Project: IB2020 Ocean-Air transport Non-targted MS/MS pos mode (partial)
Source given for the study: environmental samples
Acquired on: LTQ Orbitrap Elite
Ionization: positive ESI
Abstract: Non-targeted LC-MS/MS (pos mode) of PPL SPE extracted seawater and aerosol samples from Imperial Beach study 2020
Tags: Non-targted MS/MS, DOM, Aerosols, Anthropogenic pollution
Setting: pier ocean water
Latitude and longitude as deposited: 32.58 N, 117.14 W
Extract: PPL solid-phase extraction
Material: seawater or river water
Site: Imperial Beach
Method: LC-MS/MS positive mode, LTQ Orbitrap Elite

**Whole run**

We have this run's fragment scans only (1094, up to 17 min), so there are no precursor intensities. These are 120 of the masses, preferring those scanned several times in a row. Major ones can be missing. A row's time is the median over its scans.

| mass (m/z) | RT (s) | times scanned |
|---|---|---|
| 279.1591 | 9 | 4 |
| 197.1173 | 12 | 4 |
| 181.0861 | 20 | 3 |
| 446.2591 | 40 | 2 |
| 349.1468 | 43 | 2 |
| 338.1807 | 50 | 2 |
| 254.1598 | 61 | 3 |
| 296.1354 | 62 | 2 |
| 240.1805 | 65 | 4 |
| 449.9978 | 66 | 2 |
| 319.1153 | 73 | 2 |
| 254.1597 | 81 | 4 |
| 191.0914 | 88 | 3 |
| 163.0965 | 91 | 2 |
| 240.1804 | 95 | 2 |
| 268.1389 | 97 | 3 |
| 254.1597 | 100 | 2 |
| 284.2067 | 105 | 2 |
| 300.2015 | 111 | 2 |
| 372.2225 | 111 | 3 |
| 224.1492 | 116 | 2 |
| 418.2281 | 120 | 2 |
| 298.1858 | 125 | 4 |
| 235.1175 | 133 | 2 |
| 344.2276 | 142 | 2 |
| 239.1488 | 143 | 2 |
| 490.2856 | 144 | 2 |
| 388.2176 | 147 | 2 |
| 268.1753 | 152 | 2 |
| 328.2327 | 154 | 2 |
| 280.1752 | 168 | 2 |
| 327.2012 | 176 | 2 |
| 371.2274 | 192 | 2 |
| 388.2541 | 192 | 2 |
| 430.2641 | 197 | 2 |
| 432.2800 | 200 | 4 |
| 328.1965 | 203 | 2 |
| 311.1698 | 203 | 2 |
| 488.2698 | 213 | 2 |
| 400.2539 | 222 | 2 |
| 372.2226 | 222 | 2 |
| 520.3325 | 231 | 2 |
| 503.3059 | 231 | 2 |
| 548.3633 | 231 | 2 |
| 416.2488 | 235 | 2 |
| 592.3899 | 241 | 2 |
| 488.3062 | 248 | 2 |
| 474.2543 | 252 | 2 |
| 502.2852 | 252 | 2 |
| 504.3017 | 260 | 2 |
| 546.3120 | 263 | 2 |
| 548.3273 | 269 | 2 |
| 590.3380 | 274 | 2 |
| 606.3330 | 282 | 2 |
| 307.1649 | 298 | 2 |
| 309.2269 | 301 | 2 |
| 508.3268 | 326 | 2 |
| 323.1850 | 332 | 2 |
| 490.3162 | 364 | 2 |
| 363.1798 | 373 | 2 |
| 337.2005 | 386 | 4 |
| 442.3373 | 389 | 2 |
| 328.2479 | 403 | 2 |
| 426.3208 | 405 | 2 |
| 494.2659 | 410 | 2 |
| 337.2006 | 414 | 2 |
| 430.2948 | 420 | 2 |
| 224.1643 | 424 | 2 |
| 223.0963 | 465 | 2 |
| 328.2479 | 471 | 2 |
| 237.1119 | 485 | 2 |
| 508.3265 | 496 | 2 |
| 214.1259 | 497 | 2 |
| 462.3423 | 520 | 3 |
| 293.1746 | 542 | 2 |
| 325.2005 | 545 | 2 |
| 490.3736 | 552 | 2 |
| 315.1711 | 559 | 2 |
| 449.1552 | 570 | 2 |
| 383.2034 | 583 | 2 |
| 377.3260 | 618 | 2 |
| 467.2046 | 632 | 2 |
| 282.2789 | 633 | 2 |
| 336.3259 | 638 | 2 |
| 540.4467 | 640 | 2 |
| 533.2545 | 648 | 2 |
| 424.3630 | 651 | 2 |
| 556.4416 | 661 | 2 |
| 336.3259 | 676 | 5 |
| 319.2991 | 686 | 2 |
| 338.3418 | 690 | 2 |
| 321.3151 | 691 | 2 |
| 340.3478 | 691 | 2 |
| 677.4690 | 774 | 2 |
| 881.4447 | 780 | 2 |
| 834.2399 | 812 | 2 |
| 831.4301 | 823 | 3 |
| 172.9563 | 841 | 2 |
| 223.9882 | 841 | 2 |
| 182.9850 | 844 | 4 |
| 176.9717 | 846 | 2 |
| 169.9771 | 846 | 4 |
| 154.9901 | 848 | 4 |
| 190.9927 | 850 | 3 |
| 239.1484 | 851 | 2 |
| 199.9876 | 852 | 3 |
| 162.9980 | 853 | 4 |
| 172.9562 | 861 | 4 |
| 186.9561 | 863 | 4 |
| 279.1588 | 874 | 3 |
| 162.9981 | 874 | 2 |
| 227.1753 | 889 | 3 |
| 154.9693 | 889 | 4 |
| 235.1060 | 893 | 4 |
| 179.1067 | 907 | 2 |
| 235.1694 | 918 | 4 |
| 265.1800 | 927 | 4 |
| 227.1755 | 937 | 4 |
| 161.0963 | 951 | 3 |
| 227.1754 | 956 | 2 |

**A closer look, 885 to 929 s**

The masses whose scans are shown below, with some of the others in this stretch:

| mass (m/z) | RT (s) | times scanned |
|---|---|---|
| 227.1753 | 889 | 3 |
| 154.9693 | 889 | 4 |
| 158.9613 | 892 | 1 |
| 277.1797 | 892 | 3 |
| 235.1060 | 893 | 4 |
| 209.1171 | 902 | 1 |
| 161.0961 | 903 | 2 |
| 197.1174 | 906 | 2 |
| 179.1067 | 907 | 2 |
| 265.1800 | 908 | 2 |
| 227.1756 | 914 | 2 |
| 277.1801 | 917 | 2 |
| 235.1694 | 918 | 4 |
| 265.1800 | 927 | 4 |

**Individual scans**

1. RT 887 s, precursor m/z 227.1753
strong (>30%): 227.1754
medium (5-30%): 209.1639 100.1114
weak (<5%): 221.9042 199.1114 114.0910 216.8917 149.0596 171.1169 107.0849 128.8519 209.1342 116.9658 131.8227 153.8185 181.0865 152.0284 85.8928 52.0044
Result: Ion C12H23N2O2+, likely [M+H]+ of C12H22N2O2; structure open. A better scan would help confirm this. Estimated probability 0.78.
Peaks:
- m/z 100.1114 C6H14N+
- m/z 107.0849 C8H11+
- m/z 114.0910 C6H12NO+
- m/z 209.1639 C12H21N2O+
- m/z 227.1754 C12H23N2O2+ precursor

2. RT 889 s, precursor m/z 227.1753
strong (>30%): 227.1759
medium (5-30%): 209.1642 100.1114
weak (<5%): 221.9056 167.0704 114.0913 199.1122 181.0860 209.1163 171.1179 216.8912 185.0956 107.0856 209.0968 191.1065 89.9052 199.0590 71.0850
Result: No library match. Tentative formulas, best first: C12H23N2O2+, score 0.87. If C12H23N2O2+: peaks explained: 209.1642 C12H21N2O+, 114.0913 C6H12NO+, 107.0856 C8H11+, 100.1114 C6H14N+. Losses from the precursor: H2O to 209.1642.

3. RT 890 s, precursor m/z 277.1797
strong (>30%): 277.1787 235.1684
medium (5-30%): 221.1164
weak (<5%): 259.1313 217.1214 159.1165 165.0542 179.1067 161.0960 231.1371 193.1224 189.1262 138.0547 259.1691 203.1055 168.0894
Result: Ion formula C17H25O3+; adduct and structure open. A better scan would help confirm this. Estimated probability 0.97.
Peaks:
- m/z 159.1165 C12H15+
- m/z 165.0542 C9H9O3+
- m/z 217.1214 C14H17O2+
- m/z 221.1164 C13H17O3+
- m/z 235.1684 C15H23O2+
- m/z 277.1787 C17H25O3+ precursor

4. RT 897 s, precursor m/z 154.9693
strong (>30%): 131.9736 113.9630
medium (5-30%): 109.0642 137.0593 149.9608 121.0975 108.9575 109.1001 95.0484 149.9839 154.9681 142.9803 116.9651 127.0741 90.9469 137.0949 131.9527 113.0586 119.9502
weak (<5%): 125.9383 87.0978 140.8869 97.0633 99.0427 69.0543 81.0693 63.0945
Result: Reads as inorganic or metal-containing ion. Estimated probability 0.80.

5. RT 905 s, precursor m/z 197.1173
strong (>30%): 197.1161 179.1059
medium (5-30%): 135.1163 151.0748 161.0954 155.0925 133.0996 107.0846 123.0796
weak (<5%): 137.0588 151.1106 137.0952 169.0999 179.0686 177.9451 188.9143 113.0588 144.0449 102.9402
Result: Tentatively Loliolide, CC1(C)CC(O)CC2(C)OC(=O)C=C12 (C11H16O3, [M+H]+). Estimated probability 0.57. Class: Benzofurans.
Chance of each structure for C11H16O3 [M+H]+:
- 0.57 Loliolide, CC1(C)CC(O)CC2(C)OC(=O)C=C12
- 0.43 not listed
Peaks:
- m/z 107.0846 C8H11+
- m/z 123.0796 C8H11O+
- m/z 133.0996 C10H13+
- m/z 135.1163 C10H15+
- m/z 137.0588 C8H9O2+
- m/z 137.0952 C9H13O+
- m/z 151.0748 C9H11O2+
- m/z 151.1106 C10H15O+
- m/z 161.0954 C11H13O+
- m/z 179.1059 C11H15O2+
- m/z 197.1161 C11H17O3+ precursor

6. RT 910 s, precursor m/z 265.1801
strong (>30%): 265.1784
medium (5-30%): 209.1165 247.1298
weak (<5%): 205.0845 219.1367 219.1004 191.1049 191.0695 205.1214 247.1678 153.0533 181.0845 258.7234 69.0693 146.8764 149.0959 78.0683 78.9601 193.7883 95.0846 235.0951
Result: Best ion formula, uncertain: C16H25O3+. Estimated probability 0.51.
Peaks:
- m/z 69.0693 C5H9+
- m/z 95.0846 C7H11+
- m/z 149.0959 C10H13O+
- m/z 153.0533 C8H9O3+
- m/z 181.0845 C10H13O3+
- m/z 191.1049 C12H15O2+
- m/z 205.1214 C13H17O2+
- m/z 209.1165 C12H17O3+
- m/z 219.1367 C14H19O2+
- m/z 247.1678 C16H23O2+
- m/z 265.1784 C16H25O3+ precursor

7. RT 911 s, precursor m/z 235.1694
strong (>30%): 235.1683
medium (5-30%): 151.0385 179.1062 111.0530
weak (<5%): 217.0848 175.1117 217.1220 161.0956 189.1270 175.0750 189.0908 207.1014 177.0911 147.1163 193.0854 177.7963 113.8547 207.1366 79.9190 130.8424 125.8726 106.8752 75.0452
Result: Ion formula C15H23O2+; adduct and structure open. A better scan would help confirm this.

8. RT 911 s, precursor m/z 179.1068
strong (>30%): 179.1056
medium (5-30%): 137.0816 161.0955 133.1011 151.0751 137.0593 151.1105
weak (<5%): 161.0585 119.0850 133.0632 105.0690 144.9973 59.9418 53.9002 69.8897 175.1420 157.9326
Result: Elutes with scan 5, and the two masses fit one molecule, C11H16O3, as [M+H]+ there and [M+H-H2O]+ here. That would make the ion C11H15O2+.
Peaks:
- m/z 105.0690 C8H9+
- m/z 119.0850 C9H11+
- m/z 133.0632 C9H9O+
- m/z 133.1011 C10H13+
- m/z 137.0593 C8H9O2+
- m/z 151.0751 C9H11O2+
- m/z 151.1105 C10H15O+
- m/z 161.0955 C11H13O+
- m/z 179.1056 C11H15O2+ precursor

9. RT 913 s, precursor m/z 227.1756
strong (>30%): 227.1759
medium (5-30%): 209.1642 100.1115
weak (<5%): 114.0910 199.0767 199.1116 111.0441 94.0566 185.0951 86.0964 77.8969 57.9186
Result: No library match. Tentative formulas, best first: C12H23N2O2+, score 0.84. If C12H23N2O2+: assigned product ions: 209.1642 C12H21N2O+, 114.0910 C6H12NO+, 111.0441 C6H7O2+, 100.1115 C6H14N+, 86.0964 C5H12N+. Losses from the precursor: H2O to 209.1642.

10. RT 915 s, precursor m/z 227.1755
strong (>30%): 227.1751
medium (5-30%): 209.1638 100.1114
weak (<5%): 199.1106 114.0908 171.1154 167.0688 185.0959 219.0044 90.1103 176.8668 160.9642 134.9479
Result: Ion C12H23N2O2+, likely [M+H]+ of C12H22N2O2; structure open. A better scan would help confirm this. Estimated probability 0.78.
Peaks:
- m/z 100.1114 C6H14N+
- m/z 114.0908 C6H12NO+
- m/z 209.1638 C12H21N2O+
- m/z 227.1751 C12H23N2O2+ precursor

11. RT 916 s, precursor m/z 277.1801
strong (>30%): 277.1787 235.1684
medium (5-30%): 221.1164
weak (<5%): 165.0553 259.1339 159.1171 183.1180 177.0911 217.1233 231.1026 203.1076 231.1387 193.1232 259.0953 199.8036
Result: Ion formula C17H25O3+; adduct and structure open. A better scan would help confirm this. Estimated probability 0.97.
Chance of each structure for C17H24O3 [M+H]+:
- 0.09 (2,6-ditert-butyl-4-formylphenyl) acetate, CC(=O)Oc1c(C(C)(C)C)cc(C=O)cc1C(C)(C)C
- 0.05 1-(3,5-ditert-butyl-4-hydroxyphenyl)propane-1,2-dione, CC(=O)C(=O)c1cc(C(C)(C)C)c(O)c(C(C)(C)C)c1
- 0.03 (2,4-ditert-butyl-6-formylphenyl) acetate, CC(=O)Oc1c(C=O)cc(C(C)(C)C)cc1C(C)(C)C
- 0.03 3,5-Di-tert-butyl-4-hydroxycinnamic acid, (E)-, CC(C)(C)c1cc(C=CC(=O)O)cc(C(C)(C)C)c1O
- 0.80 not listed
Peaks:
- m/z 221.1164 C13H17O3+
- m/z 235.1684 C15H23O2+
- m/z 277.1787 C17H25O3+ precursor

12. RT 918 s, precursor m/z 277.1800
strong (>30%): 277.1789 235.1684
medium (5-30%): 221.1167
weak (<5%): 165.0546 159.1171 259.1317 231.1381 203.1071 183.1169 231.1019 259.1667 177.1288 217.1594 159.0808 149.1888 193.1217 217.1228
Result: Ion formula C17H25O3+; adduct and structure open. A better scan would help confirm this. Estimated probability 0.97.
Chance of each structure for C17H24O3 [M+H]+:
- 0.08 (3,6-ditert-butyl-2-formylphenyl) acetate, CC(=O)Oc1c(C(C)(C)C)ccc(C(C)(C)C)c1C=O
- 0.03 (2,6-ditert-butyl-4-formylphenyl) acetate, CC(=O)Oc1c(C(C)(C)C)cc(C=O)cc1C(C)(C)C
- 0.03 CC(=O)OC=C1C=C(C(C)(C)C)C(=O)C(C(C)(C)C)=C1
- 0.86 not listed
Peaks:
- m/z 159.1171 C12H15+
- m/z 165.0546 C9H9O3+
- m/z 221.1167 C13H17O3+
- m/z 235.1684 C15H23O2+
- m/z 277.1789 C17H25O3+ precursor

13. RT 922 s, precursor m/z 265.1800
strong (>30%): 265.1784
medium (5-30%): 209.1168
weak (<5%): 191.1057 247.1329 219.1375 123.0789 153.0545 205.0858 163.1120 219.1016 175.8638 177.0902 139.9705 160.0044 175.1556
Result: Ion C16H25O3+, likely [M+H]+ of C16H24O3; structure open. Estimated probability 0.72.
Peaks:
- m/z 123.0789 C8H11O+
- m/z 153.0545 C8H9O3+
- m/z 163.1120 C11H15O+
- m/z 177.0902 C11H13O2+
- m/z 191.1057 C12H15O2+
- m/z 209.1168 C12H17O3+
- m/z 219.1375 C14H19O2+
- m/z 265.1784 C16H25O3+ precursor

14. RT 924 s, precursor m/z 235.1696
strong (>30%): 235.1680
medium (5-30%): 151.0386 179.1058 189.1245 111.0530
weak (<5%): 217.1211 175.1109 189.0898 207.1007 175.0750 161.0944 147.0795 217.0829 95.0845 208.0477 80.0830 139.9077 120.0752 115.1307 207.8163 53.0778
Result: Ion formula C15H23O2+; adduct and structure open. A better scan would help confirm this.

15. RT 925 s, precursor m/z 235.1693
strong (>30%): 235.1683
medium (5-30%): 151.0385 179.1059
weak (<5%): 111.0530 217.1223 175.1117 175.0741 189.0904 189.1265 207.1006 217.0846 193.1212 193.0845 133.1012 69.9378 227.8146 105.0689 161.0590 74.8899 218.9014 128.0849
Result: Ion formula C15H23O2+; adduct and structure open. A better scan would help confirm this.

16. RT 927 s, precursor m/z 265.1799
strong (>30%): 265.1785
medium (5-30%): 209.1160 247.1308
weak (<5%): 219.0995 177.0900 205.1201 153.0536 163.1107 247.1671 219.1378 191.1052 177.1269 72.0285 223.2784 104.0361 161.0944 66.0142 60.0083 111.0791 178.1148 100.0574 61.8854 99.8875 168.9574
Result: Best ion formula, uncertain: C16H25O3+. Estimated probability 0.60.
Peaks:
- m/z 111.0791 C7H11O+
- m/z 153.0536 C8H9O3+
- m/z 161.0944 C11H13O+
- m/z 163.1107 C11H15O+
- m/z 177.0900 C11H13O2+
- m/z 177.1269 C12H17O+
- m/z 191.1052 C12H15O2+
- m/z 209.1160 C12H17O3+
- m/z 219.1378 C14H19O2+
- m/z 247.1671 C16H23O2+
- m/z 265.1785 C16H25O3+ precursor

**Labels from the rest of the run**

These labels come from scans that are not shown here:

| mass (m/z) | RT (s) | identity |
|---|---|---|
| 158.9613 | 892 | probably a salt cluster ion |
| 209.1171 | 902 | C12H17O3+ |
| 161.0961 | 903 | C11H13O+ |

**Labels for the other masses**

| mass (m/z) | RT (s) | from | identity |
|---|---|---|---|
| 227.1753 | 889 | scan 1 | probably C12H22N2O2 [M+H]+ |
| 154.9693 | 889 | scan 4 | probably an inorganic or metal-containing ion |
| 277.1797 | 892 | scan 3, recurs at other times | probably C17H25O3+ (perhaps background, or a peak's tail) |
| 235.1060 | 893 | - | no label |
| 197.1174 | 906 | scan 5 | tentatively Loliolide, C11H16O3 [M+H]+ |
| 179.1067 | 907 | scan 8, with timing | probably [M+H-H2O]+ of the molecule that gives 197.1174 (tentatively Loliolide) |
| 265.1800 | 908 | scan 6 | tentatively C16H25O3+ |
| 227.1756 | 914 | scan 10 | probably C12H22N2O2 [M+H]+ |
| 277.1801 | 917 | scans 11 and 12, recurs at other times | probably C17H25O3+ (perhaps background, or a peak's tail) |
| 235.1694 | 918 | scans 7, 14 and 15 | probably C15H23O2+ |
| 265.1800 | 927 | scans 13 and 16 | probably C16H24O3 [M+H]+ |

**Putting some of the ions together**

- At 906 s, 2 masses probably come from one molecule, tentatively Loliolide (C11H16O3): 197.1174 [M+H]+ and 179.1067 [M+H-H2O]+.